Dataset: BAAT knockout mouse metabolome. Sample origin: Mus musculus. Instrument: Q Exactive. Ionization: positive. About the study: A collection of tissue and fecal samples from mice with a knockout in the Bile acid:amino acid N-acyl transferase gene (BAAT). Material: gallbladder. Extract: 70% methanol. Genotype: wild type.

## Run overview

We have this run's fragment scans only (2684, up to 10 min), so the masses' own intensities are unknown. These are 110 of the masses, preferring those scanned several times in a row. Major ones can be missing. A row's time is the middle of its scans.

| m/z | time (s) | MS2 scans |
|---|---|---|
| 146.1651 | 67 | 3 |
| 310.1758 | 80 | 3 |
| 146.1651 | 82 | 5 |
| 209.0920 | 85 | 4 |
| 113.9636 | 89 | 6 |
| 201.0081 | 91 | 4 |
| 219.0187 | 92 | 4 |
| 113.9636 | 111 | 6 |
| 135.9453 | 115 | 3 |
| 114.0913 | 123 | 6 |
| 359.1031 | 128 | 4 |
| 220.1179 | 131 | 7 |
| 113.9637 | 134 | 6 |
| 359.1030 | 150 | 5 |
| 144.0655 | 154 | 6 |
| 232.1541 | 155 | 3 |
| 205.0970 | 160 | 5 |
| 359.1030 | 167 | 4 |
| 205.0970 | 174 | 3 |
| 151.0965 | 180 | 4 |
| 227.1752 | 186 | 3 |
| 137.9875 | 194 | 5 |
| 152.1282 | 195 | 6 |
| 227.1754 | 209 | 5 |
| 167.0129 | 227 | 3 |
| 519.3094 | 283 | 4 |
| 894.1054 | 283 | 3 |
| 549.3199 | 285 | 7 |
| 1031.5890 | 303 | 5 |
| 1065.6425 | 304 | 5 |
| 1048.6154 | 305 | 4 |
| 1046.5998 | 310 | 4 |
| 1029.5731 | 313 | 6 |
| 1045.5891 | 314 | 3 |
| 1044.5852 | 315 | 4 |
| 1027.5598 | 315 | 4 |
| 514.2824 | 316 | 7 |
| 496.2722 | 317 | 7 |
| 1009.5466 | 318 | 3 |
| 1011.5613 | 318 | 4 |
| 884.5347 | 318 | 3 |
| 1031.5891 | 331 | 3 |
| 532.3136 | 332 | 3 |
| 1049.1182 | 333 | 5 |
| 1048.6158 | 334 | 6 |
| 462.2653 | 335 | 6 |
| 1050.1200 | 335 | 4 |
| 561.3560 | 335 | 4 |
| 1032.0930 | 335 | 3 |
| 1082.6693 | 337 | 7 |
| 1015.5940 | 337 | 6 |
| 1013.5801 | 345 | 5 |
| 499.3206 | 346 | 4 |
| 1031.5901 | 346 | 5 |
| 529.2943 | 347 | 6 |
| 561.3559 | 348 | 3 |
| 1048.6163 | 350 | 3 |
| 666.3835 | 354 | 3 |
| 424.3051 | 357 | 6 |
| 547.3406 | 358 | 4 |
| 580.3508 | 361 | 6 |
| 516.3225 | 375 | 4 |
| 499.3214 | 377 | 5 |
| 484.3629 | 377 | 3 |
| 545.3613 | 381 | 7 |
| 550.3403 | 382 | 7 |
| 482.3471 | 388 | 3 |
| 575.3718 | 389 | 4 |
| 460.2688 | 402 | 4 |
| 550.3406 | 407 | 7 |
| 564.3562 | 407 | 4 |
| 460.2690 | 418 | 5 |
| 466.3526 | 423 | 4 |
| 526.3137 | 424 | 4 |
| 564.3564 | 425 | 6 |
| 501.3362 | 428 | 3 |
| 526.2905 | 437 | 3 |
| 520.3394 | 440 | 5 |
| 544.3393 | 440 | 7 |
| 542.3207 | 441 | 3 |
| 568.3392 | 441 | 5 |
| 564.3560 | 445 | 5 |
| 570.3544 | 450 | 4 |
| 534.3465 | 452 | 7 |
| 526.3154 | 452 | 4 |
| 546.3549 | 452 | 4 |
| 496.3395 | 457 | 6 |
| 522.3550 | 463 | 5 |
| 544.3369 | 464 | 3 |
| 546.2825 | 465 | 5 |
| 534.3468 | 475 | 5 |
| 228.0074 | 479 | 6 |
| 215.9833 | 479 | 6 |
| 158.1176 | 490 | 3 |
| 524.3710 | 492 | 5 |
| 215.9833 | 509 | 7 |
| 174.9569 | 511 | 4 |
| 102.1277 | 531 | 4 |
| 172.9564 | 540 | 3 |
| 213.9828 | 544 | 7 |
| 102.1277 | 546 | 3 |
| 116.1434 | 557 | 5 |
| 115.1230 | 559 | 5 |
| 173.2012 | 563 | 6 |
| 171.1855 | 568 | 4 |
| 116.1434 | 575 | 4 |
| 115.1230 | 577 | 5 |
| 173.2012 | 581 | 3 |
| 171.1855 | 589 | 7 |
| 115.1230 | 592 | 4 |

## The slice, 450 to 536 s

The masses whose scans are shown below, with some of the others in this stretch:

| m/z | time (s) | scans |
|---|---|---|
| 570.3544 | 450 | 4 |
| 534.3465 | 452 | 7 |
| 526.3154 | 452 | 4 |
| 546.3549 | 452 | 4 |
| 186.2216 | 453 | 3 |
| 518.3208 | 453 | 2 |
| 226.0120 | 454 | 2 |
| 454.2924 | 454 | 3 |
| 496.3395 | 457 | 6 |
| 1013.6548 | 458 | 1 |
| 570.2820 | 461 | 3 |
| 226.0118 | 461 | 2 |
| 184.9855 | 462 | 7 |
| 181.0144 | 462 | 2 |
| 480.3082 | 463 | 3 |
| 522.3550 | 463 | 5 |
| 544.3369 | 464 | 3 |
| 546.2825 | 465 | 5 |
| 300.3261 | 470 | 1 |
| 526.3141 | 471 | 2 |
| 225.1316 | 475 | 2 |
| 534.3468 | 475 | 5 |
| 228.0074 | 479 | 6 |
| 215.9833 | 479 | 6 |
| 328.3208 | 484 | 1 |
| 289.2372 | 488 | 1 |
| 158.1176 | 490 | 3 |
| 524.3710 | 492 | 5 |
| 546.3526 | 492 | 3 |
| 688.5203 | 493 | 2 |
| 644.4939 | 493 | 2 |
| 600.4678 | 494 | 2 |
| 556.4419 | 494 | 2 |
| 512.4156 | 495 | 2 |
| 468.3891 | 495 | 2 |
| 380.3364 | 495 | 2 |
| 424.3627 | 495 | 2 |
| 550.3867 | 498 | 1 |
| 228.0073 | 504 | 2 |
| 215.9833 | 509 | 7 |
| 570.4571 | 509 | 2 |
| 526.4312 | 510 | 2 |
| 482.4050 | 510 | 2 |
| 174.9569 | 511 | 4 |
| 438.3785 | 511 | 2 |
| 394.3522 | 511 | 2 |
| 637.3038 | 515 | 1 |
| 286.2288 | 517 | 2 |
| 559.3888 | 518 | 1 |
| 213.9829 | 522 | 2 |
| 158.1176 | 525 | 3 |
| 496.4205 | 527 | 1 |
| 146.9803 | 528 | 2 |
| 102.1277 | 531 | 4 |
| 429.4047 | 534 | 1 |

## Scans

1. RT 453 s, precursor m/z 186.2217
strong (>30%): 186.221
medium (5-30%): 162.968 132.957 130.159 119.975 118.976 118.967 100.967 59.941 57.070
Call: Ion formula C12H28N+; adduct and structure open.

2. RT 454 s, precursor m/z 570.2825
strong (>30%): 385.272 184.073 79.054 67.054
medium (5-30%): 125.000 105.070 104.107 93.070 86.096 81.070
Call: A weak lead: LPS 22:6, C28H44NO9P, [M+H]+. Estimated probability 0.67.
Annotated peaks:
184.073 = C5H15NO4P+
125.000 = C2H6O4P+
105.070 = C8H9+
104.107 = C5H14NO+
93.070 = C7H9+
86.096 = C5H12N+
81.070 = C6H9+
79.054 = C6H7+
67.054 = C5H7+

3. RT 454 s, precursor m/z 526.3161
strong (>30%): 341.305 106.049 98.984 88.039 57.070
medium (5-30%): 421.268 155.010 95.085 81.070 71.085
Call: A weak lead: LPS 18:0, C24H48NO9P, [M+H]+. Estimated probability 0.69.
Annotated peaks:
341.305 = C21H41O3+
155.010 = C3H8O5P+
106.049 = C3H8NO3+
98.984 = H4O4P+
95.085 = C7H11+
88.039 = C3H6NO2+
81.070 = C6H9+
71.085 = C5H11+
57.070 = C4H9+

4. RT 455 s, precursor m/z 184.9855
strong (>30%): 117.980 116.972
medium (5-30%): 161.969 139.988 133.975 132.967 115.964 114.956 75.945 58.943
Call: Likely inorganic or metal-containing ion. Estimated probability 0.80.

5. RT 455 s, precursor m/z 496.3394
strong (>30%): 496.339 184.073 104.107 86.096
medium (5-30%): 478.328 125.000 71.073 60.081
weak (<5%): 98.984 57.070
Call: Lipid: LPC 16:0 (C24H50NO7P, [M+H]+).
Annotated peaks:
496.339 = C24H51NO7P+ (precursor)
478.328 = C24H49NO6P+
184.073 = C5H15NO4P+
125.000 = C2H6O4P+
104.107 = C5H14NO+
86.096 = C5H12N+
60.081 = C3H10N+

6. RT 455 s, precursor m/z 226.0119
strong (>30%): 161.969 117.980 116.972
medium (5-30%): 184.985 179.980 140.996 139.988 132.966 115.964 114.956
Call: Likely inorganic or metal-containing ion. Estimated probability 0.80.

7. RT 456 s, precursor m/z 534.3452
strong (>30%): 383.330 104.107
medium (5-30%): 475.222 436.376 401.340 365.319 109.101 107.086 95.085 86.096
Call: Best ion formula, uncertain: C27H52NO7S+. A better scan would help confirm this. Estimated probability 0.89.
Annotated peaks:
436.376 = C27H50NO3+
109.101 = C8H13+
107.086 = C8H11+
95.085 = C7H11+

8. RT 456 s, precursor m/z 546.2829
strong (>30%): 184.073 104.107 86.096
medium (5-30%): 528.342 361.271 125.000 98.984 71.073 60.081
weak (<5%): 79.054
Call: A weak lead: LPS 20:4, C26H44NO9P, [M+H]+. A better scan would help confirm this. Estimated probability 0.64.
Annotated peaks:
184.073 = C5H15NO4P+
125.000 = C2H6O4P+
104.107 = C5H14NO+
98.984 = H4O4P+
86.096 = C5H12N+
79.054 = C6H7+
60.081 = C3H10N+

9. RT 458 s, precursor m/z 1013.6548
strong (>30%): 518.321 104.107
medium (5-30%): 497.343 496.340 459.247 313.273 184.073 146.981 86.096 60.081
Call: Elutes with scan 5, and the two masses fit one molecule, C24H50NO7P, as [M+H]+ there and [2M+Na]+ here. So this ion is probably C48H100N2NaO14P2+.
Annotated peaks:
518.321 = C24H50NNaO7P+
146.981 = C2H5NaO4P+
104.107 = C5H14NO+
86.096 = C5H12N+
60.081 = C3H10N+

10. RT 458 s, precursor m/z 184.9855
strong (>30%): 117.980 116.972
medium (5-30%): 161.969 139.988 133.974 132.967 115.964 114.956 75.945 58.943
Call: Likely inorganic or metal-containing ion. Estimated probability 0.80.

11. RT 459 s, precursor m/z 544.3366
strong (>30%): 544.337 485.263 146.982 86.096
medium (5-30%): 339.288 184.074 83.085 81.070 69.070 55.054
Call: Probably LPC 18:1, C26H52NO7P, as [M+Na]+. Estimated probability 0.89.
Annotated peaks:
544.337 = C26H52NNaO7P+ (precursor)
485.263 = C23H43NaO7P+
339.288 = C21H39O3+
146.982 = C2H5NaO4P+
86.096 = C5H12N+
83.085 = C6H11+
81.070 = C6H9+
69.070 = C5H9+
55.054 = C4H7+

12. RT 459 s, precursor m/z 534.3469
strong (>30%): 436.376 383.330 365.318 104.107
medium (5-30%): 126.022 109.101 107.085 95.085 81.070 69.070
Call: Best ion formula, uncertain: C27H52NO7S+. A better scan would help confirm this. Estimated probability 0.89.
Annotated peaks:
109.101 = C8H13+
107.085 = C8H11+
95.085 = C7H11+
81.070 = C6H9+
69.070 = C5H9+

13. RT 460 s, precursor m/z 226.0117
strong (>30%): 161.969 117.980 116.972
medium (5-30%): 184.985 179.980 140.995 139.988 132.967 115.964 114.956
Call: Likely inorganic or metal-containing ion. Estimated probability 0.80.

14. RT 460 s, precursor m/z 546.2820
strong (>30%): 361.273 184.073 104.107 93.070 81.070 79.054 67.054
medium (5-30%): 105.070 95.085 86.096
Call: A weak lead: LPS 20:4, C26H44NO9P, [M+H]+. Estimated probability 0.51.
Annotated peaks:
361.273 = C23H37O3+
184.073 = C5H15NO4P+
105.070 = C8H9+
104.107 = C5H14NO+
95.085 = C7H11+
93.070 = C7H9+
86.096 = C5H12N+
81.070 = C6H9+
79.054 = C6H7+
67.054 = C5H7+

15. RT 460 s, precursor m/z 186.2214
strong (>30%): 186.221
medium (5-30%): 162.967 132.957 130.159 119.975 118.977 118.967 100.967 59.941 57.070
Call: Ion formula C12H28N+; adduct and structure open.

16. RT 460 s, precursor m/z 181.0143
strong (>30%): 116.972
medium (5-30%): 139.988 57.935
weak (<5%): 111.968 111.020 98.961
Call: Likely inorganic or metal-containing ion. Estimated probability 0.80.

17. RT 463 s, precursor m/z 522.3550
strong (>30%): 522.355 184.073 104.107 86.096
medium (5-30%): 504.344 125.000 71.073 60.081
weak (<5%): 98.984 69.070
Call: Elutes with scan 11, and together they fit one molecule, C26H52NO7P, as [M+Na]+ there and [M+H]+ here. Lipid: LPC 18:1 (C26H52NO7P, [M+H]+). The chain is known only by its carbons and double bonds.
Annotated peaks:
522.355 = C26H53NO7P+ (precursor)
504.344 = C26H51NO6P+
184.073 = C5H15NO4P+
125.000 = C2H6O4P+
104.107 = C5H14NO+
86.096 = C5H12N+
60.081 = C3H10N+

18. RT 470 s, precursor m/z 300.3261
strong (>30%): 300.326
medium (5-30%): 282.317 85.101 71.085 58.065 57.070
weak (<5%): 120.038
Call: Ion C19H42NO+, likely [M+H]+ of C19H41NO; structure open. Estimated probability 0.96.
Annotated peaks:
300.326 = C19H42NO+ (precursor)
85.101 = C6H13+
71.085 = C5H11+
58.065 = C3H8N+
57.070 = C4H9+
Possible structures for C19H41NO [M+H]+ (probability):
N-nonadecylhydroxylamine, CCCCCCCCCCCCCCCCCCCNO: 16%
something else: 84%

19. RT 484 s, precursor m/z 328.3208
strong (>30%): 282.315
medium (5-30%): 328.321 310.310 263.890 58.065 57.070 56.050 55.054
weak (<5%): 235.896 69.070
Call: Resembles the [M+H]+ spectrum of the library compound (CCCCCCCCCCCCCCCCNC(CO)C(=O)O, m/z 330.3003); the precursor differs by +CH2 -O. That gives C20H41NO2 ([M+H]+). The link is tentative.
Annotated peaks:
328.321 = C20H42NO2+ (precursor)
310.310 = C20H40NO+
282.315 = C19H40N+
58.065 = C3H8N+
57.070 = C4H9+

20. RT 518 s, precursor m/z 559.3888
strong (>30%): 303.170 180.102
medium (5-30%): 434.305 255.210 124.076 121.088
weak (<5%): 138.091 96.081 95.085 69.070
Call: Formula candidates: C36H51N2O3+ 0.60. The first would be C36H50N2O3 as [M+H]+. If C36H51N2O3+: fragment formulas: 434.305 C29H40NO2+, 303.170 C17H23N2O3+, 255.210 C19H27+, 180.102 C10H14NO2+, 138.091 C8H12NO+, 124.076 C7H10NO+.

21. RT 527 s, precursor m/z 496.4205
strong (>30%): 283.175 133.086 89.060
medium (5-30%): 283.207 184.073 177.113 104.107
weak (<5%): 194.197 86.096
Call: Ion C26H58NO7+, likely [M+NH4]+ of C26H54O7; structure open. Estimated probability 0.90.
Annotated peaks:
283.175 = C12H27O7+

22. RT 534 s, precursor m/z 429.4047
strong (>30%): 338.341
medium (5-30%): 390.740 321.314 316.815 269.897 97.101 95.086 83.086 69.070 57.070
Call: Ion formula C25H53N2O3+; adduct and structure open. Estimated probability 0.97.
Annotated peaks:
338.341 = C22H44NO+
321.314 = C22H41O+
97.101 = C7H13+
95.086 = C7H11+
83.086 = C6H11+
69.070 = C5H9+
57.070 = C4H9+

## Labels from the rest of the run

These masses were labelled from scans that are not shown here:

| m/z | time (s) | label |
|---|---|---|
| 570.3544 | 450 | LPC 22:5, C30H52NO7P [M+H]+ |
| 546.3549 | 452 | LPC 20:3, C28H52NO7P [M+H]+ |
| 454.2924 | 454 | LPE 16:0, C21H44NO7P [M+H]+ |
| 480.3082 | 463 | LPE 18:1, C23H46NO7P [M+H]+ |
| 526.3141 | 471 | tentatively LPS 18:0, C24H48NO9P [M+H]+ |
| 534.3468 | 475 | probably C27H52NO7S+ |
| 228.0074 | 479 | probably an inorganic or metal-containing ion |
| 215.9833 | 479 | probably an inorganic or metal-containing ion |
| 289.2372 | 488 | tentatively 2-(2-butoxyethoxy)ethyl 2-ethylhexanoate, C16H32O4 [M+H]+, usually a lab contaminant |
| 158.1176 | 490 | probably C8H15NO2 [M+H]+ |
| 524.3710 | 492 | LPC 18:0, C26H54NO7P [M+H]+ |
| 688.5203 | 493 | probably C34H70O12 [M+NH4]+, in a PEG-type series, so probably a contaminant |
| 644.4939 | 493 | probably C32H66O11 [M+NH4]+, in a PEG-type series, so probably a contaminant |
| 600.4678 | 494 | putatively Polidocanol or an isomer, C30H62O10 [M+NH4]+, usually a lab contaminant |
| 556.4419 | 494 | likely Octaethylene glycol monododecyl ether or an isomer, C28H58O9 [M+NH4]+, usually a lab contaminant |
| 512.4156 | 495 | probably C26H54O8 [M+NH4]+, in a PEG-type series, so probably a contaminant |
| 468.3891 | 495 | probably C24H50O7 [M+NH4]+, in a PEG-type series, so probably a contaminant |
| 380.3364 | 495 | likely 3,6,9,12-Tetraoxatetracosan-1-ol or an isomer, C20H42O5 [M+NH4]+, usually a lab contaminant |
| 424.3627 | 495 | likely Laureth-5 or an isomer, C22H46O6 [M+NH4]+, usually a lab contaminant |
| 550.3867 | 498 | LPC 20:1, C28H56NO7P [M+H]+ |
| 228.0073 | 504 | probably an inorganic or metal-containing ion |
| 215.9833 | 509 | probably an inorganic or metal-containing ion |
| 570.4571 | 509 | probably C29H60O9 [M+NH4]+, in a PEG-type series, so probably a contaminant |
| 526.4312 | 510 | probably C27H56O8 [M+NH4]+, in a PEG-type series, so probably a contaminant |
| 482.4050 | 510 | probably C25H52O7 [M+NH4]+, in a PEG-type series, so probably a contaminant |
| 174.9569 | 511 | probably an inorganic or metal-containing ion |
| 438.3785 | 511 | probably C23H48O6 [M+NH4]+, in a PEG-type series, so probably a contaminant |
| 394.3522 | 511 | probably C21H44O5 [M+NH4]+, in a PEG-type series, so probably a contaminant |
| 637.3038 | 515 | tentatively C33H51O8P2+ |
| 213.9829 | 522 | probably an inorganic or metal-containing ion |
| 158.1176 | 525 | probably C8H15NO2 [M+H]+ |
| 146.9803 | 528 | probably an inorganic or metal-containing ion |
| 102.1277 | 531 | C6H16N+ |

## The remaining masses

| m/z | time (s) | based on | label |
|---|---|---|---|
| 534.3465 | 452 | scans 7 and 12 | tentatively C27H52NO7S+ |
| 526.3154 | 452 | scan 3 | tentatively LPS 18:0, C24H48NO9P [M+H]+ |
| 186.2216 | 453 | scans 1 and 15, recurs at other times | probably C12H28N+ (perhaps background, or a peak's tail) |
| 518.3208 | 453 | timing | probably [M+Na]+ of the molecule that gives 496.3395 (LPC 16:0) |
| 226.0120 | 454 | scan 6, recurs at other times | probably an inorganic or metal-containing ion (perhaps background, or a peak's tail) |
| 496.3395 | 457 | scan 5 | LPC 16:0, C24H50NO7P [M+H]+ |
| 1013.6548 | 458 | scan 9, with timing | probably [2M+Na]+ of the molecule that gives 496.3395 (LPC 16:0) |
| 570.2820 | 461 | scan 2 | tentatively LPS 22:6, C28H44NO9P [M+H]+ |
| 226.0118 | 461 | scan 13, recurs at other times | probably an inorganic or metal-containing ion (perhaps background, or a peak's tail) |
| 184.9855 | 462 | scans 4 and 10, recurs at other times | probably an inorganic or metal-containing ion (perhaps background, or a peak's tail) |
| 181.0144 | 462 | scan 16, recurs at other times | probably an inorganic or metal-containing ion (perhaps background, or a peak's tail) |
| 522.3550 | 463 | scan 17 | LPC 18:1, C26H52NO7P [M+H]+ |
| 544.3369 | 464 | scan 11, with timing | probably [M+Na]+ of the molecule that gives 522.3550 (LPC 18:1) |
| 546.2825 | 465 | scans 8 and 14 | tentatively LPS 20:4, C26H44NO9P [M+H]+ |
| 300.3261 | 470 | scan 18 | probably C19H41NO [M+H]+ |
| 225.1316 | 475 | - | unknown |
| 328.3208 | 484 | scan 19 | probably C20H41NO2 [M+H]+ |
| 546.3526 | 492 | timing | probably [M+Na]+ of the molecule that gives 524.3710 (LPC 18:0) |
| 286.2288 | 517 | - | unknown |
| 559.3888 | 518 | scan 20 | unknown |
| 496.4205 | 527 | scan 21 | probably C26H54O7 [M+NH4]+, in a PEG-type series, so probably a contaminant |
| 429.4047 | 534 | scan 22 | C25H53N2O3+ |

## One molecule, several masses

- At 457 s, 3 masses probably come from one molecule, LPC 16:0 (C24H50NO7P): 496.3395 [M+H]+, 518.3208 [M+Na]+ and 1013.6548 [2M+Na]+.
- At 463 s, 2 masses probably come from one molecule, LPC 18:1 (C26H52NO7P): 522.3550 [M+H]+ and 544.3369 [M+Na]+.
- At 492 s, 2 masses probably come from one molecule, LPC 18:0 (C26H54NO7P): 524.3710 [M+H]+ and 546.3526 [M+Na]+.